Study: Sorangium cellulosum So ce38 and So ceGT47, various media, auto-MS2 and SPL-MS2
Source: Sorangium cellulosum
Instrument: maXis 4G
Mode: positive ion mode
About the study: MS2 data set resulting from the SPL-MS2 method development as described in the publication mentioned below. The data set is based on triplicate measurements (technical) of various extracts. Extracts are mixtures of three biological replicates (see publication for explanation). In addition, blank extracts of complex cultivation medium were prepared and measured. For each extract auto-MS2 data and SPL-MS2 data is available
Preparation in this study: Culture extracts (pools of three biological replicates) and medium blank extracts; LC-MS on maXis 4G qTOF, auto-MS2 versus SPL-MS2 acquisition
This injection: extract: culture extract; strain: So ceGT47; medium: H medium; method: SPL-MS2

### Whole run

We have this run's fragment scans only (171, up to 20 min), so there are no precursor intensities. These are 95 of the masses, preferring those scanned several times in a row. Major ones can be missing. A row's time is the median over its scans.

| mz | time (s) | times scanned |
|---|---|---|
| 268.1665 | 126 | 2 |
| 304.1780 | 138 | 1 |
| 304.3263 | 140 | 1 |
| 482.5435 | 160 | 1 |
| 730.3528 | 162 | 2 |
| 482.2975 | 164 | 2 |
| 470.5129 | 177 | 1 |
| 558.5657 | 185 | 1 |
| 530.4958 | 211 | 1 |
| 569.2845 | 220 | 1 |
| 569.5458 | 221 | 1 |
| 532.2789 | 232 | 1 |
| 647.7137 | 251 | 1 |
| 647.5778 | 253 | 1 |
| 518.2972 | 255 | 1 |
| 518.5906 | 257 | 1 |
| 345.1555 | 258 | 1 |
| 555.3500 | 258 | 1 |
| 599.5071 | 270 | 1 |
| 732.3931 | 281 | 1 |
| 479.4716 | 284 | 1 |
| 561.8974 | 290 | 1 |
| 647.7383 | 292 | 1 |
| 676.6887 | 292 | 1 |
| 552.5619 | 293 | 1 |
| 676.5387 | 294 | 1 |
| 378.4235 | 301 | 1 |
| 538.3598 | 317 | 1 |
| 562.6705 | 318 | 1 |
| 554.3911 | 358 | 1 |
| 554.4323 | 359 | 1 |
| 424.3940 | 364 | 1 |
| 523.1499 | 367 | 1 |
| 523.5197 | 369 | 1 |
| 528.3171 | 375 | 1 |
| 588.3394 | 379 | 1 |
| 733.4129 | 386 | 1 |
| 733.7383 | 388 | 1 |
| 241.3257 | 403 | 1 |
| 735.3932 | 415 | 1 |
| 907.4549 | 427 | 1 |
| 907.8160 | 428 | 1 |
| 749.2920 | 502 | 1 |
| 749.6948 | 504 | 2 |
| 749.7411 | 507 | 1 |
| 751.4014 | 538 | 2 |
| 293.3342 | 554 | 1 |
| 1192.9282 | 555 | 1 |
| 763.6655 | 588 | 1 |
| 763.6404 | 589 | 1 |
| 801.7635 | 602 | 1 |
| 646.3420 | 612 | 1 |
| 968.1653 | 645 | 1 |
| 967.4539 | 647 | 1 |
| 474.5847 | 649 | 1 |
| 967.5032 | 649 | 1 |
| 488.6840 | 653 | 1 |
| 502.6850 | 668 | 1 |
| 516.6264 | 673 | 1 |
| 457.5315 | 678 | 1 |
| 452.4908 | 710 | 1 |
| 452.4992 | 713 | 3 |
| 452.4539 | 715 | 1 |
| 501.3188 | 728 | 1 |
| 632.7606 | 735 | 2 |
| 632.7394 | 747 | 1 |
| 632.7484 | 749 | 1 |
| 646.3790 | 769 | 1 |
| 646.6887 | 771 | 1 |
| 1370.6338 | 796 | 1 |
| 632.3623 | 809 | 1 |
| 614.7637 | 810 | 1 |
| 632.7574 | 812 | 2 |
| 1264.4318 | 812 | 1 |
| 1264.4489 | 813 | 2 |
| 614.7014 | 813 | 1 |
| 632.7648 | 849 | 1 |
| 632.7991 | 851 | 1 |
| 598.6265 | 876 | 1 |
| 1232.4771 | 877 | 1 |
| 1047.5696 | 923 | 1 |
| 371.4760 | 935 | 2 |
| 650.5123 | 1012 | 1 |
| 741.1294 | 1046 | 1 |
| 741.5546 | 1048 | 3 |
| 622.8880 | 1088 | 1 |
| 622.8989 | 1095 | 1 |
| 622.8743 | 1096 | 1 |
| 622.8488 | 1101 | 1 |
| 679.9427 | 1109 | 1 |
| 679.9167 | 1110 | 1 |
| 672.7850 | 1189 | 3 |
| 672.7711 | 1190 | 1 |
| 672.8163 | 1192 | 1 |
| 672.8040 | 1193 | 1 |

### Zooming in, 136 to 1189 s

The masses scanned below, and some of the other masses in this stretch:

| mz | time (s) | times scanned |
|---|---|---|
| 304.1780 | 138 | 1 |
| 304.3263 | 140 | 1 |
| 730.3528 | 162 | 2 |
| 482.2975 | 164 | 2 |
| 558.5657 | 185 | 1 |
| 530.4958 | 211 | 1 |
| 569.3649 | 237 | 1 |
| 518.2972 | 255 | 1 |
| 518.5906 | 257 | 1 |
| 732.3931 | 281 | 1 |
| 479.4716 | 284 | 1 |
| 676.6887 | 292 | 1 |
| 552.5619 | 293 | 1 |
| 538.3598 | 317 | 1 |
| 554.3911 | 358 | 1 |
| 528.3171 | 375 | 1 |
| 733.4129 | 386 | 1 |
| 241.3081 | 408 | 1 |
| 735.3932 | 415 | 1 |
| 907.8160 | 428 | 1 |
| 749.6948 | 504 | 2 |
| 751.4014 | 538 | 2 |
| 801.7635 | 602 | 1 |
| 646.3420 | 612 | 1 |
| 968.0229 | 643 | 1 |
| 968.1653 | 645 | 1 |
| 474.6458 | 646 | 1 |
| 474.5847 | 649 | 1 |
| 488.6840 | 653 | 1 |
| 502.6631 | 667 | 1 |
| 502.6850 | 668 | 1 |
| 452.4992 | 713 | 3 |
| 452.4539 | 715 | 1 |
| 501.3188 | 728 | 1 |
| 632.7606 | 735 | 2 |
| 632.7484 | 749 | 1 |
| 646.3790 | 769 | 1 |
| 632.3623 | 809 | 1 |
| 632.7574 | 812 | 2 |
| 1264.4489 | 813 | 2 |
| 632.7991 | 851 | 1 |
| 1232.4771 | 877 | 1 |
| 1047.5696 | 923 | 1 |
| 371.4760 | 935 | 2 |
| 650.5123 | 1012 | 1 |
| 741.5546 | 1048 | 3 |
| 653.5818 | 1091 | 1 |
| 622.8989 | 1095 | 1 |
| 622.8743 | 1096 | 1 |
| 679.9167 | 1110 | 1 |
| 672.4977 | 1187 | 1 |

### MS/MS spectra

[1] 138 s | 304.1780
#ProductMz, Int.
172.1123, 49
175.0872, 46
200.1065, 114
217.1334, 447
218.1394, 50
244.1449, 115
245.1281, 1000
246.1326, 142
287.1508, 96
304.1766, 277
[M+H]+ of C15H21N5O2; a weak lead is N=C(N)NCCCC1NC(=O)C(Cc2ccccc2)NC1=O or something close to it. Confidence 0.68. Likely class: Carboxylic acids and derivatives.
Fragment ions: 172.1123 C12H14N+ | 175.0872 C10H11N2O+ | 200.1065 C13H14NO+ | 217.1334 C13H17N2O+ | 244.1449 C14H18N3O+ | 245.1281 C14H17N2O2+ | 287.1508 C15H19N4O2+ | 304.1766 C15H22N5O2+ (precursor)

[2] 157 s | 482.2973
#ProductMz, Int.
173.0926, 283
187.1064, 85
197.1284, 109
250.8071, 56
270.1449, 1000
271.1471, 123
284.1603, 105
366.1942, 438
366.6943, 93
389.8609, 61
Ion C23H40N5O6+, likely [M+H]+ of C23H39N5O6; structure open. Confidence 0.91. Likely class: Polypeptides.
Fragment ions: 173.0926 C7H13N2O3+ | 197.1284 C10H17N2O2+ | 270.1449 C12H20N3O4+ | 284.1603 C13H22N3O4+ | 366.1942 C20H24N5O2+

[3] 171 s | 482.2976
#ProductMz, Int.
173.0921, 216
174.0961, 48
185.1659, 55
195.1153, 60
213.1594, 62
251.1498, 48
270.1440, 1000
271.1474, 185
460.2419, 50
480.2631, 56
Ion C23H40N5O6+, likely [M+H]+ of C23H39N5O6; structure open. Confidence 0.95.
Fragment ions: 173.0921 C7H13N2O3+ | 185.1659 C10H21N2O+ | 195.1153 C15H15+ | 213.1594 C11H21N2O2+ | 270.1440 C12H20N3O4+

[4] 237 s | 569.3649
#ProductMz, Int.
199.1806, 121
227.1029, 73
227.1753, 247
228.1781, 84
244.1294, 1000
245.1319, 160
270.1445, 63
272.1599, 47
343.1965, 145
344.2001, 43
Ion C27H49N6O7+, likely [M+H]+ of C27H48N6O7; structure open. Confidence 0.99. Likely class: Polypeptides.
Fragment ions: 199.1806 C11H23N2O+ | 227.1753 C12H23N2O2+ | 244.1294 C10H18N3O4+ | 270.1445 C12H20N3O4+ | 272.1599 C12H22N3O4+ | 343.1965 C15H27N4O5+

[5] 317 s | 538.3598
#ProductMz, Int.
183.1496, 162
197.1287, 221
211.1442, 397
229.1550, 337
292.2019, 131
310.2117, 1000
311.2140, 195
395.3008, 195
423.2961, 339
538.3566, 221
Ion C27H48N5O6+, likely [M+H]+ of C27H47N5O6; structure open. Confidence 0.96.
Fragment ions: 183.1496 C10H19N2O+ | 197.1287 C10H17N2O2+ | 211.1442 C11H19N2O2+ | 229.1550 C11H21N2O3+ | 292.2019 C16H26N3O2+ | 310.2117 C16H28N3O3+ | 395.3008 C21H39N4O3+ | 423.2961 C22H39N4O4+ | 538.3566 C27H48N5O6+ (precursor)

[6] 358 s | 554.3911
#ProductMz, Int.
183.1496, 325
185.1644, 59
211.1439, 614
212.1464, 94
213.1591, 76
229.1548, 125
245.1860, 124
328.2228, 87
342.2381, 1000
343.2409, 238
Ion C28H52N5O6+, likely [M+H]+ of C28H51N5O6; structure open. Confidence 0.99.
Fragment ions: 183.1496 C10H19N2O+ | 185.1644 C10H21N2O+ | 211.1439 C11H19N2O2+ | 213.1591 C11H21N2O2+ | 229.1548 C11H21N2O3+ | 245.1860 C12H25N2O3+ | 328.2228 C16H30N3O4+ | 342.2381 C17H32N3O4+

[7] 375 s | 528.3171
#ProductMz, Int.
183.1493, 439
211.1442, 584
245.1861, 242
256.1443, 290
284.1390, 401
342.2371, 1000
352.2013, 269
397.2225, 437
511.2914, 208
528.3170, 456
Ion C28H42N5O5+, likely [M+H]+ of C28H41N5O5; structure open. Confidence 0.98.
Fragment ions: 183.1493 C10H19N2O+ | 211.1442 C11H19N2O2+ | 245.1861 C12H25N2O3+ | 256.1443 C15H18N3O+ | 284.1390 C16H18N3O2+ | 342.2371 C17H32N3O4+ | 352.2013 C21H26N3O2+ | 397.2225 C22H29N4O3+ | 511.2914 C28H39N4O5+ | 528.3170 C28H42N5O5+ (precursor)
Candidates for C28H41N5O5 [M+H]+, with the chance of each: CC(C)CC(NC(=O)C(CC(C)C)NC(=O)C1CCCN1C(=O)C(N)Cc1c[nH]c2ccccc12)C(=O)O (in silico), p=0.06 | CCC(C)C(NC(=O)C(CC(C)C)NC(=O)C1CCCN1C(=O)C(N)Cc1c[nH]c2ccccc12)C(=O)O (in silico), p=0.04 | CCC(C)C(NC(=O)C1CCCN1C(=O)C(N)Cc1c[nH]c2ccccc12)C(=O)NC(CC(C)C)C(=O)O (in silico), p=0.03 | not listed, p=0.87

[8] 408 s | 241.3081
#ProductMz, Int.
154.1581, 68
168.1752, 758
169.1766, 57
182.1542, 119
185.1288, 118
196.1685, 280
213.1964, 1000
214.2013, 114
Unassigned.

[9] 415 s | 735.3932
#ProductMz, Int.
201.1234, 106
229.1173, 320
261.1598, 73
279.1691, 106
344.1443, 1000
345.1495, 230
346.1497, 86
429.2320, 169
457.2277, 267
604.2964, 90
Ion C35H55N6O11+, likely [M+H]+ of C35H54N6O11; structure open. Confidence 0.94.
Fragment ions: 201.1234 C9H17N2O3+ | 229.1173 C10H17N2O4+ | 261.1598 C15H21N2O2+ | 279.1691 C15H23N2O3+ | 604.2964 C29H42N5O9+

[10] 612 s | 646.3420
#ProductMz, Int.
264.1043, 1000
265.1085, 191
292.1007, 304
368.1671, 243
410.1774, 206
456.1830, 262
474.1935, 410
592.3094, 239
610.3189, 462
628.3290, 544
Ion C35H52NO8S+, likely [M+H]+ of C35H51NO8S; structure open. Confidence 0.94. Likely class: Azoles.
Fragment ions: 264.1043 C14H18NO2S+ | 368.1671 C22H26NO2S+ | 410.1774 C24H28NO3S+ | 456.1830 C25H30NO5S+ | 474.1935 C25H32NO6S+ | 592.3094 C35H46NO5S+ | 610.3189 C35H48NO6S+ | 628.3290 C35H50NO7S+

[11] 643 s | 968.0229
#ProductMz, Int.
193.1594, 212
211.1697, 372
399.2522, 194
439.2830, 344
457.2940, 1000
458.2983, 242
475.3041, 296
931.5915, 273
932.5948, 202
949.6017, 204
Not annotated.

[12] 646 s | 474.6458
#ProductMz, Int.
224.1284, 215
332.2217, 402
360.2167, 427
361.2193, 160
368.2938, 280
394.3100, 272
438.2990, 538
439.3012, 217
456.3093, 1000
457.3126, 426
No confident match or formula.

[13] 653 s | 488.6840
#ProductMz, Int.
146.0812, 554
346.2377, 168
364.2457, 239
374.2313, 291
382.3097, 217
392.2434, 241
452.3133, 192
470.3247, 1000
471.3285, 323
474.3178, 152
Low-mass fragments fit 146.0812 C6H12NO3+.

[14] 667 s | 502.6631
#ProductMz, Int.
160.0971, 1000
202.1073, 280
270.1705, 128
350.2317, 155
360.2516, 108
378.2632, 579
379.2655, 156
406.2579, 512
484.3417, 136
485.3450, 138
No annotation.

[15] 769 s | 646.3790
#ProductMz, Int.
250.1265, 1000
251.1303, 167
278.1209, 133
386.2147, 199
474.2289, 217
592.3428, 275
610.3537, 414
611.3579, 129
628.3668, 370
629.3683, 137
Ion C36H56NO7S+, likely [M+H]+ of C36H55NO7S; structure open. Confidence 0.94. Likely class: Azoles.
Fragment ions: 278.1209 C15H20NO2S+ | 474.2289 C26H36NO5S+ | 592.3428 C36H50NO4S+ | 610.3537 C36H52NO5S+ | 628.3668 C36H54NO6S+
Candidates for C36H55NO7S [M+H]+, with the chance of each: 13-methyl-thuggacin A, CC=C(C)C=C(C)C(O)C(C)C(O)C(O)C1CC=C(C)C=CC(O)CC(O)C(C)c2nc(cs2)C=C(CCCCCC)C(=O)O1, p=0.23 | not listed, p=0.77

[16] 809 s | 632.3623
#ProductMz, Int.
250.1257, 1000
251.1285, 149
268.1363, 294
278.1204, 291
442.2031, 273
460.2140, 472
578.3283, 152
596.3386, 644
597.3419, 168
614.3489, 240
Ion C35H54NO7S+, likely [M+H]+ of C35H53NO7S; structure open. Confidence 0.98.
Fragment ions: 250.1257 C14H20NOS+ | 268.1363 C14H22NO2S+ | 278.1204 C15H20NO2S+ | 442.2031 C25H32NO4S+ | 460.2140 C25H34NO5S+ | 578.3283 C35H48NO4S+ | 596.3386 C35H50NO5S+ | 614.3489 C35H52NO6S+
Candidates for C35H53NO7S [M+H]+, with the chance of each: Thuggacin A, CC=C(C)C=C(C)C(O)C(C)C(O)C(O)C1CC=CC=CC(O)CC(O)C(C)c2nc(cs2)C=C(CCCCCC)C(=O)O1, p=0.06 | Thuggacin B, CC=C(C)C=C(C)C(O)C(C)C(O)C1OC(=O)C(CCCCCC)=Cc2csc(n2)C(C)C(O)CC(O)C=CC=CCC1O, p=0.06 | not listed, p=0.88

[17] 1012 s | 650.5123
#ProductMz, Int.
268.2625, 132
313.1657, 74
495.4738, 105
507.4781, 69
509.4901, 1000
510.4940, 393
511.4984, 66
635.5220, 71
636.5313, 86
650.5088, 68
Ion C35H73NO7P+, likely [M+H]+ of C35H72NO7P; structure open. Confidence 0.97.
Fragment ions: 268.2625 C17H34NO+ | 495.4738 C32H63O3+ | 507.4781 C33H63O3+ | 509.4901 C33H65O3+ | 650.5088 C35H73NO7P+ (precursor)

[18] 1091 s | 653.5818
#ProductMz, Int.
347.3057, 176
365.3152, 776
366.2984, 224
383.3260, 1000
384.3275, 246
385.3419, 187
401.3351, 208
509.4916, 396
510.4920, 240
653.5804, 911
Formula only (level 4): C39H76N2O5, [M+H]+.
Fragment ions: 347.3057 C22H39N2O+ | 365.3152 C22H41N2O2+ | 366.2984 C22H40NO3+ | 383.3260 C22H43N2O3+ | 385.3419 C22H45N2O3+ | 401.3351 C22H45N2O4+ | 509.4916 C33H65O3+ | 653.5804 C39H77N2O5+ (precursor)

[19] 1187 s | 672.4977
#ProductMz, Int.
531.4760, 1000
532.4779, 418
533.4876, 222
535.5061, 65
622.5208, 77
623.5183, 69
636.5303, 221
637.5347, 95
Composition C37H71NO7P+; not identified further. Confidence 0.98.
Fragment ions: 531.4760 C35H63O3+ | 535.5061 C35H67O3+

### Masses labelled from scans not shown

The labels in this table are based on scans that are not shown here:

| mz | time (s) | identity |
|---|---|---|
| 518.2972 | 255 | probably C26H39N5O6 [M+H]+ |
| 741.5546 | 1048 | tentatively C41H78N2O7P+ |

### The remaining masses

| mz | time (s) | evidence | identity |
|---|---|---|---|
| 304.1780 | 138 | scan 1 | tentatively N=C(N)NCCCC1NC(=O)C(Cc2ccccc2)NC1=O or an isomer, C15H21N5O2 [M+H]+ |
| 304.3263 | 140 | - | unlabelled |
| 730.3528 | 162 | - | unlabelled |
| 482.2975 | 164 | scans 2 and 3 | probably C23H39N5O6 [M+H]+ |
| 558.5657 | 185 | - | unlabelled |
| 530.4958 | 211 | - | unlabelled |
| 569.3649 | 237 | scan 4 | probably C27H48N6O7 [M+H]+ |
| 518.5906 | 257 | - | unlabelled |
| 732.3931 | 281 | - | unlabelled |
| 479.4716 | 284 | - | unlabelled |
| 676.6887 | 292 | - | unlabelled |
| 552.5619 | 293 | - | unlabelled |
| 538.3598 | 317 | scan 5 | probably C27H47N5O6 [M+H]+ |
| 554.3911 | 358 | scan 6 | probably C28H51N5O6 [M+H]+ |
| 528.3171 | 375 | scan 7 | probably C28H41N5O5 [M+H]+ |
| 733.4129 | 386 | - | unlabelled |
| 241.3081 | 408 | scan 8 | unlabelled |
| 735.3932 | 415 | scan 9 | probably C35H54N6O11 [M+H]+ |
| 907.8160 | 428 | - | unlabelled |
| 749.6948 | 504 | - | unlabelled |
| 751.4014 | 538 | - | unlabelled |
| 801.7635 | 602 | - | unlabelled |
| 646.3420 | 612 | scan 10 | probably C35H51NO8S [M+H]+ |
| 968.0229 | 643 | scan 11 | unlabelled |
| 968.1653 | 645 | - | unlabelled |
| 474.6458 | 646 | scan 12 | unlabelled |
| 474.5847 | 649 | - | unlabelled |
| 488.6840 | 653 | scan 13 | unlabelled |
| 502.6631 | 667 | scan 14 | unlabelled |
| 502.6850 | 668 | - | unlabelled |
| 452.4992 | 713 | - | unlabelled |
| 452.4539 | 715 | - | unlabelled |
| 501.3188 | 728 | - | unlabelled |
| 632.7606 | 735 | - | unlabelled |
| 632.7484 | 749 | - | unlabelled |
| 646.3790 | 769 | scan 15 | probably C36H55NO7S [M+H]+ |
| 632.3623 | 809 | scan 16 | probably C35H53NO7S [M+H]+ |
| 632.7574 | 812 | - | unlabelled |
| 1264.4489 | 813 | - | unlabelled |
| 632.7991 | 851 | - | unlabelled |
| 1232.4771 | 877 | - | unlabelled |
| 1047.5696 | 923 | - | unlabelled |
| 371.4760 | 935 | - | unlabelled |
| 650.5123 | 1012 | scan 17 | probably C35H72NO7P [M+H]+ |
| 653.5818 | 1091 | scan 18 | probably C39H76N2O5 [M+H]+ |
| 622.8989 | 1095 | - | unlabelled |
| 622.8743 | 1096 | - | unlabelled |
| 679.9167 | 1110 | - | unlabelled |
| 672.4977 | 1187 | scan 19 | C37H71NO7P+ |